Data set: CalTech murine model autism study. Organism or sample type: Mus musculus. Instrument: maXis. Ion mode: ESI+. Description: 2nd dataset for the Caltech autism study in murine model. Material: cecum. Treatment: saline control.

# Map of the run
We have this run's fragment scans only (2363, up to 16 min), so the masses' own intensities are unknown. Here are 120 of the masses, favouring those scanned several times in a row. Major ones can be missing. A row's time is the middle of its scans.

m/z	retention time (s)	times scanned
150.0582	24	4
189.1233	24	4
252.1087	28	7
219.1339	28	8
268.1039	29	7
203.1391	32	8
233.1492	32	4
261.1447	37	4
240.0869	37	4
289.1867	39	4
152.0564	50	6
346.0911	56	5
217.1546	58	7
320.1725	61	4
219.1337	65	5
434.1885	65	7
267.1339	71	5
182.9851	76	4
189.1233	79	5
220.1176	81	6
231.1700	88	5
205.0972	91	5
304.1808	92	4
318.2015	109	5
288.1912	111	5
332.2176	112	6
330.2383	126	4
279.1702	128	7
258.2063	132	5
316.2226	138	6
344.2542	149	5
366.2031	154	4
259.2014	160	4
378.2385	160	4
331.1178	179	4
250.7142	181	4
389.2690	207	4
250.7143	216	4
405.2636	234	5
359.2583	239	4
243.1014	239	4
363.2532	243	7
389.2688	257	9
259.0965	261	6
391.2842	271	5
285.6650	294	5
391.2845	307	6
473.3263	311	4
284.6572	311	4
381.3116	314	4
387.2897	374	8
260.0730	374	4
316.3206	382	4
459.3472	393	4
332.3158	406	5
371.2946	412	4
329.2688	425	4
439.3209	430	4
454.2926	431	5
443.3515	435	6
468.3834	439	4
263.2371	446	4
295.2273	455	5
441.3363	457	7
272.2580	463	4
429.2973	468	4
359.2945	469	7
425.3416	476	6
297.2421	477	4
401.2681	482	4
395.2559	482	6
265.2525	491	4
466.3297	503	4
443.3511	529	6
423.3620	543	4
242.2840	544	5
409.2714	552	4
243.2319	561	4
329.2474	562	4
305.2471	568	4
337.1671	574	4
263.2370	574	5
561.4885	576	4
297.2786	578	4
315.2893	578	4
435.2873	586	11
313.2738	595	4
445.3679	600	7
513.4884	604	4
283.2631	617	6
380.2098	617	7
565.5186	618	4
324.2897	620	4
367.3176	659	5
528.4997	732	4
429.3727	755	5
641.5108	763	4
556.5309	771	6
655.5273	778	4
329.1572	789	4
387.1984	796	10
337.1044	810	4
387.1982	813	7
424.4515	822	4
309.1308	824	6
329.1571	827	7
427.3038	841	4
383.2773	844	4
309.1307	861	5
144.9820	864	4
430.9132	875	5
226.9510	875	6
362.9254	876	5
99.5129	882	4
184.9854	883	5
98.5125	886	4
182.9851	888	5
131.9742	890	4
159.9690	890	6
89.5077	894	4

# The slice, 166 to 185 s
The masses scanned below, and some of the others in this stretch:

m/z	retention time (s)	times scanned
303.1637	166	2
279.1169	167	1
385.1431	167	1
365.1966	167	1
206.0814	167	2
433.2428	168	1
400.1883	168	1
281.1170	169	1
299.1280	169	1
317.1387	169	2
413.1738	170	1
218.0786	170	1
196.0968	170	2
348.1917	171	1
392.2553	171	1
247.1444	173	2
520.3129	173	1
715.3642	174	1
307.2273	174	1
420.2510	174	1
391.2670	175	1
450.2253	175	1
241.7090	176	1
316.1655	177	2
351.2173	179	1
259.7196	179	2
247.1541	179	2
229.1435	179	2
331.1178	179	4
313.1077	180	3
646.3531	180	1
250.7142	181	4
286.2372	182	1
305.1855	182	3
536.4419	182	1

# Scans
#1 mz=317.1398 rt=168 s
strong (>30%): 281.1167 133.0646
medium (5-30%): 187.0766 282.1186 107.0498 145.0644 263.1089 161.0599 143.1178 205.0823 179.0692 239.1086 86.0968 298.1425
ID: Precursor loses 3 H2O to 263.1089. Small ions: 86.0968 C5H12N+. No formula scored well. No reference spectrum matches.

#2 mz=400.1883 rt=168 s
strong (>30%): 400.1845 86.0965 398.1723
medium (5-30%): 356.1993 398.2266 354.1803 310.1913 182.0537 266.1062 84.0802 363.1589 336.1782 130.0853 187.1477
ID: Precursor loses CO2 to 356.1993. Small ions: 86.0965 C5H12N+, 84.0802 C5H10N+. Often a marker: 86.0965 (leucine or isoleucine immonium), 84.0802 (lysine or pipecolate immonium); isomers are possible. No formula scored well. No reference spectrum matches.

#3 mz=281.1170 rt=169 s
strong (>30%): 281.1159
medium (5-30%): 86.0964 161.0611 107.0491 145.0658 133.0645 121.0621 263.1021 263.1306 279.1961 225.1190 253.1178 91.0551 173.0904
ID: Small ions: 107.0491 C7H7O+, 86.0964 C5H12N+. Often a marker: 86.0964 (leucine or isoleucine immonium); isomers are possible. No formula scored well. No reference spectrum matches.

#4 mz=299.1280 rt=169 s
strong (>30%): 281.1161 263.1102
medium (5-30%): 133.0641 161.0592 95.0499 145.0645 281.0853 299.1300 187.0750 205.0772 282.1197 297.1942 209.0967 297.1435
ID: Ion formula C18H19O4+; adduct and structure open.
Peak formulas, by exact mass: m/z 95.0499 C6H7O+; m/z 133.0641 C9H9O+; m/z 145.0645 C10H9O+; m/z 161.0592 C10H9O2+; m/z 187.0750 C12H11O2+; m/z 209.0967 C15H13O+; m/z 281.1161 C18H17O3+; m/z 299.1300 C18H19O4+ (precursor)

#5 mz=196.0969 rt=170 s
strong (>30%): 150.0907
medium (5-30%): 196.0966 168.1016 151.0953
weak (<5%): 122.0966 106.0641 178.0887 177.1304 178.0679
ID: Ion C10H14NO3+, likely [M+H]+ of C10H13NO3; structure open.
Peak formulas, by exact mass: m/z 150.0907 C9H12NO+; m/z 168.1016 C9H14NO2+; m/z 196.0966 C10H14NO3+ (precursor)

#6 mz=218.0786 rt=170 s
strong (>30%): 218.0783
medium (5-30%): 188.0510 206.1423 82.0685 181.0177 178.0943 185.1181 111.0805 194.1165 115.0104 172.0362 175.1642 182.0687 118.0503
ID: Elutes with scan 5, and the two masses fit one molecule, C10H13NO3, as [M+H]+ there and [M+Na]+ here. That would make the ion C10H13NNaO3+.

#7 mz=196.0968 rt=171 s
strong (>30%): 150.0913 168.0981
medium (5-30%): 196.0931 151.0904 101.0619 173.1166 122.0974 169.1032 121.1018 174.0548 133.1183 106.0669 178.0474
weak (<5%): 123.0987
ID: Ion C10H14NO3+, likely [M+H]+ of C10H13NO3; structure open. This scan alone may not settle the call.
Peak formulas, by exact mass: m/z 121.1018 C9H13+; m/z 150.0913 C9H12NO+
Ranked candidates for C10H13NO3 [M+H]+: alpha-Methyl-m-tyrosine, CC(N)(Cc1cccc(O)c1)C(=O)O (0.12); something else (0.88)

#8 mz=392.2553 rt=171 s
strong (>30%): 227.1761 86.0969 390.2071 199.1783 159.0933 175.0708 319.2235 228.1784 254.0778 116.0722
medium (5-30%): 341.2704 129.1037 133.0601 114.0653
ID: Small ions: 86.0969 C5H12N+. Often a marker: 86.0969 (leucine or isoleucine immonium); isomers are possible. No formula scored well. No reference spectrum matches.

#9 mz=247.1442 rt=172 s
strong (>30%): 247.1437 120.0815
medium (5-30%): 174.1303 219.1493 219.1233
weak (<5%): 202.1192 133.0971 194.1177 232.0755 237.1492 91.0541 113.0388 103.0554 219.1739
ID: Ion formula C14H19N2O2+; adduct and structure open. Likely class: Carboxylic acids and derivatives.
Peak formulas, by exact mass: m/z 91.0541 C7H7+; m/z 113.0388 C9H5+; m/z 120.0815 C8H10N+; m/z 133.0971 C5H13N2O2+; m/z 194.1177 C11H16NO2+; m/z 219.1493 C13H19N2O+; m/z 247.1437 C14H19N2O2+ (precursor)

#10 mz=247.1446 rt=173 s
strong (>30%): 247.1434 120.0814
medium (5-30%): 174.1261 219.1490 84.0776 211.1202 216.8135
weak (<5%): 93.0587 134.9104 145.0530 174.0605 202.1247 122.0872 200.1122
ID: Ion formula C14H19N2O2+; adduct and structure open. This scan alone may not settle the call.
Peak formulas, by exact mass: m/z 120.0814 C8H10N+; m/z 145.0530 C9H7NO+•; m/z 219.1490 C13H19N2O+; m/z 247.1434 C14H19N2O2+ (precursor)

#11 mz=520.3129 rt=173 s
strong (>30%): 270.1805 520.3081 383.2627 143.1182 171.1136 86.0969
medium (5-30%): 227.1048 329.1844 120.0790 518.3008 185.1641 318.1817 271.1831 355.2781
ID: Small ions: 143.1182 C7H15N2O+, 86.0969 C5H12N+. Often a marker: 86.0969 (leucine or isoleucine immonium); isomers are possible. No formula scored well. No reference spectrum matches.

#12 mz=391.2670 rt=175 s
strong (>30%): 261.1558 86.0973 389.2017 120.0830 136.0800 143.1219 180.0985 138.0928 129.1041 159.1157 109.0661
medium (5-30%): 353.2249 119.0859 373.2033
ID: Small ions: 119.0859 C9H11+. No formula scored well. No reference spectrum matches.

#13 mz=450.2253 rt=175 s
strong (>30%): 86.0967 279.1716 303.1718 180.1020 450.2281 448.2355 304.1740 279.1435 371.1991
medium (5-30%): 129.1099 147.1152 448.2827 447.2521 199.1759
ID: Small ions: 86.0967 C5H12N+. Often a marker: 86.0967 (leucine or isoleucine immonium); isomers are possible. Tentative formulas, best first: C20H37NO8P+, score 0.18. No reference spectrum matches.

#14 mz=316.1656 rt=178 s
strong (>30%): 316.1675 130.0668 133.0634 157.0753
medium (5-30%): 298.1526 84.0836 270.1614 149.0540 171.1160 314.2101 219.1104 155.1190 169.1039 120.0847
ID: Small ions: 171.1160 C13H15+, 157.0753 C10H9N2+. No formula scored well. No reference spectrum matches.

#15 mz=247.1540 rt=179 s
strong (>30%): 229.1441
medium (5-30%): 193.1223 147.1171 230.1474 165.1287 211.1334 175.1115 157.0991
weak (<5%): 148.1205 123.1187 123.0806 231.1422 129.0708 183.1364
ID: Ion C12H23O5+, likely [M+H]+ of C12H22O5; structure open.
Peak formulas, by exact mass: m/z 147.1171 C11H15+; m/z 175.1115 C12H15O+; m/z 193.1223 C12H17O2+; m/z 211.1334 C12H19O3+; m/z 229.1441 C12H21O4+

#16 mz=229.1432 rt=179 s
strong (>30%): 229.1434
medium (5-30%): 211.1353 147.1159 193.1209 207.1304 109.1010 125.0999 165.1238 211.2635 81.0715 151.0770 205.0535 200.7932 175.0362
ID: Tentative composition C12H21O4+.

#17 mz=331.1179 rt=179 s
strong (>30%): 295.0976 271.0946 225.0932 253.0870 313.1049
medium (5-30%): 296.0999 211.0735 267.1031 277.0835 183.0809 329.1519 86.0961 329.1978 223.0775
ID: Ion formula C18H19O6+; adduct and structure open. This scan alone may not settle the call.

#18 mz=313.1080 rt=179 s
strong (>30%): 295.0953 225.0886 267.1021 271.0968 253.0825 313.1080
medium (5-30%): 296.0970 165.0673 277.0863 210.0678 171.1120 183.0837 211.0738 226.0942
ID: Ion formula C18H17O5+; adduct and structure open. This scan alone may not settle the call.

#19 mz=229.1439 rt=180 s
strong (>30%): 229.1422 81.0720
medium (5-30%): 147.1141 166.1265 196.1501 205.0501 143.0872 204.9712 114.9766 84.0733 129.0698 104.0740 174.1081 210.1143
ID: Tentative composition C12H21O4+. This scan alone may not settle the call. Some main peaks are unassigned, so the spectrum may be mixed.

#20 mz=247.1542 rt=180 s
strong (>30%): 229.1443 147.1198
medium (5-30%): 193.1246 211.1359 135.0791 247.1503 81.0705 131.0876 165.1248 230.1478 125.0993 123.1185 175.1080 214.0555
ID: Tentative composition C12H23O5+.

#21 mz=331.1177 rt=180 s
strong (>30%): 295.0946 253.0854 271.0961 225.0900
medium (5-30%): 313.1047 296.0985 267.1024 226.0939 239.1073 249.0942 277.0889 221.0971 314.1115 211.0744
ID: Ion formula C18H19O6+; adduct and structure open. This scan alone may not settle the call.

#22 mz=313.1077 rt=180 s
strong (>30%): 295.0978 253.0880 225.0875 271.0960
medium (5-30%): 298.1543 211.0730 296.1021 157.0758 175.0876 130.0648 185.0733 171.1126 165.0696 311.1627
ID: Precursor loses H2O to 295.0978, C2H2O to 271.0960. Small ions: 171.1126 C8H15N2O2+, 157.0758 C10H9N2+, 130.0648 C9H8N+. Often a marker: 130.0648 (indole methylene); isomers are possible. No formula scored well. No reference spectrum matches.

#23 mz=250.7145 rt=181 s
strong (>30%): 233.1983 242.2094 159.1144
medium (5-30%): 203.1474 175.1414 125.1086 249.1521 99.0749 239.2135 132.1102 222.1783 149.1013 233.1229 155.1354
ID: No formula scored well. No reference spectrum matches.

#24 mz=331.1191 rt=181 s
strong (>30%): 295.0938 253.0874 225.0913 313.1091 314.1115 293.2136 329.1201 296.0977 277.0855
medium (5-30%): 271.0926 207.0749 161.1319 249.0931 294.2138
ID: Precursor loses H2O to 313.1091. Small ions: 161.1319 C12H17+. No formula scored well. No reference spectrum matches.

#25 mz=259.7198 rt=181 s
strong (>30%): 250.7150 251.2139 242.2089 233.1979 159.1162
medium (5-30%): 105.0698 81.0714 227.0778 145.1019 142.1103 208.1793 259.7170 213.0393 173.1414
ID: No formula scored well. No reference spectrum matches.

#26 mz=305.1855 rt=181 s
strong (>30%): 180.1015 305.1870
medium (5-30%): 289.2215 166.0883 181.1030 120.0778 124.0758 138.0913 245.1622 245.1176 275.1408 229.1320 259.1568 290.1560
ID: Tentative composition C17H25N2O3+.
Peak formulas, by exact mass: m/z 124.0758 C7H10NO+; m/z 138.0913 C8H12NO+; m/z 180.1015 C10H14NO2+; m/z 245.1176 C15H17O3+; m/z 305.1870 C17H25N2O3+ (precursor)

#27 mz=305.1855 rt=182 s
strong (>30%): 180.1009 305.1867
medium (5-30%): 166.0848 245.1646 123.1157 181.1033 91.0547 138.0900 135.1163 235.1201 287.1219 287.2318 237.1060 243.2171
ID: Ion C17H25N2O3+, likely [M+H]+ of C17H24N2O3; structure open.
Peak formulas, by exact mass: m/z 91.0547 C7H7+; m/z 123.1157 C9H15+; m/z 135.1163 C10H15+; m/z 180.1009 C10H14NO2+; m/z 245.1646 C15H21N2O+; m/z 305.1867 C17H25N2O3+ (precursor)

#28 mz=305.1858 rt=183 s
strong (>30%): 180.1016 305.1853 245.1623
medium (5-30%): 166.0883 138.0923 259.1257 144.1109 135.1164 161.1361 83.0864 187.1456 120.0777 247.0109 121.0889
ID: Ion C17H25N2O3+, likely [M+H]+ of C17H24N2O3; structure open.

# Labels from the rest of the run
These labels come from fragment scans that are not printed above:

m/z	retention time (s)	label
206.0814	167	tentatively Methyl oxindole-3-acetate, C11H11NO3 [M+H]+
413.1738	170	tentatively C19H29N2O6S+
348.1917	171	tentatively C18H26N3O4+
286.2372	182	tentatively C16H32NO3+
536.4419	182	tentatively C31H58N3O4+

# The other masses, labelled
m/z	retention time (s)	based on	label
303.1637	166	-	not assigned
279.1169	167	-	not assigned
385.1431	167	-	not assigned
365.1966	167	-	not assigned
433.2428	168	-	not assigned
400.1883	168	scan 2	not assigned
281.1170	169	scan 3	not assigned
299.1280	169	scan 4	C18H19O4+
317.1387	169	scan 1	not assigned
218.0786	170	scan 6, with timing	probably [M+Na]+ of the molecule that gives 196.0968 (C10H13NO3)
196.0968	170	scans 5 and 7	probably C10H13NO3 [M+H]+
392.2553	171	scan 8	not assigned
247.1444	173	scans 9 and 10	C14H19N2O2+
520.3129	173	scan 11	not assigned
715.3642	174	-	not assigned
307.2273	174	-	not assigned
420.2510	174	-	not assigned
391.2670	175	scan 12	not assigned
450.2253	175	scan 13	not assigned
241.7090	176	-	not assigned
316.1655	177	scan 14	not assigned
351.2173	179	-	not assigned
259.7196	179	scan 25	not assigned
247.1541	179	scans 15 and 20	probably C12H22O5 [M+H]+
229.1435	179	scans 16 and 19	tentatively C12H21O4+
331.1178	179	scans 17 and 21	probably C18H19O6+
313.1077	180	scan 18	probably C18H17O5+
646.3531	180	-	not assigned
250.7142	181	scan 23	not assigned
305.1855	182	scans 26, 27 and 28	probably C17H24N2O3 [M+H]+

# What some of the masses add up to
- At 170 s, 2 masses probably come from one molecule, C10H13NO3: 196.0968 [M+H]+ and 218.0786 [M+Na]+.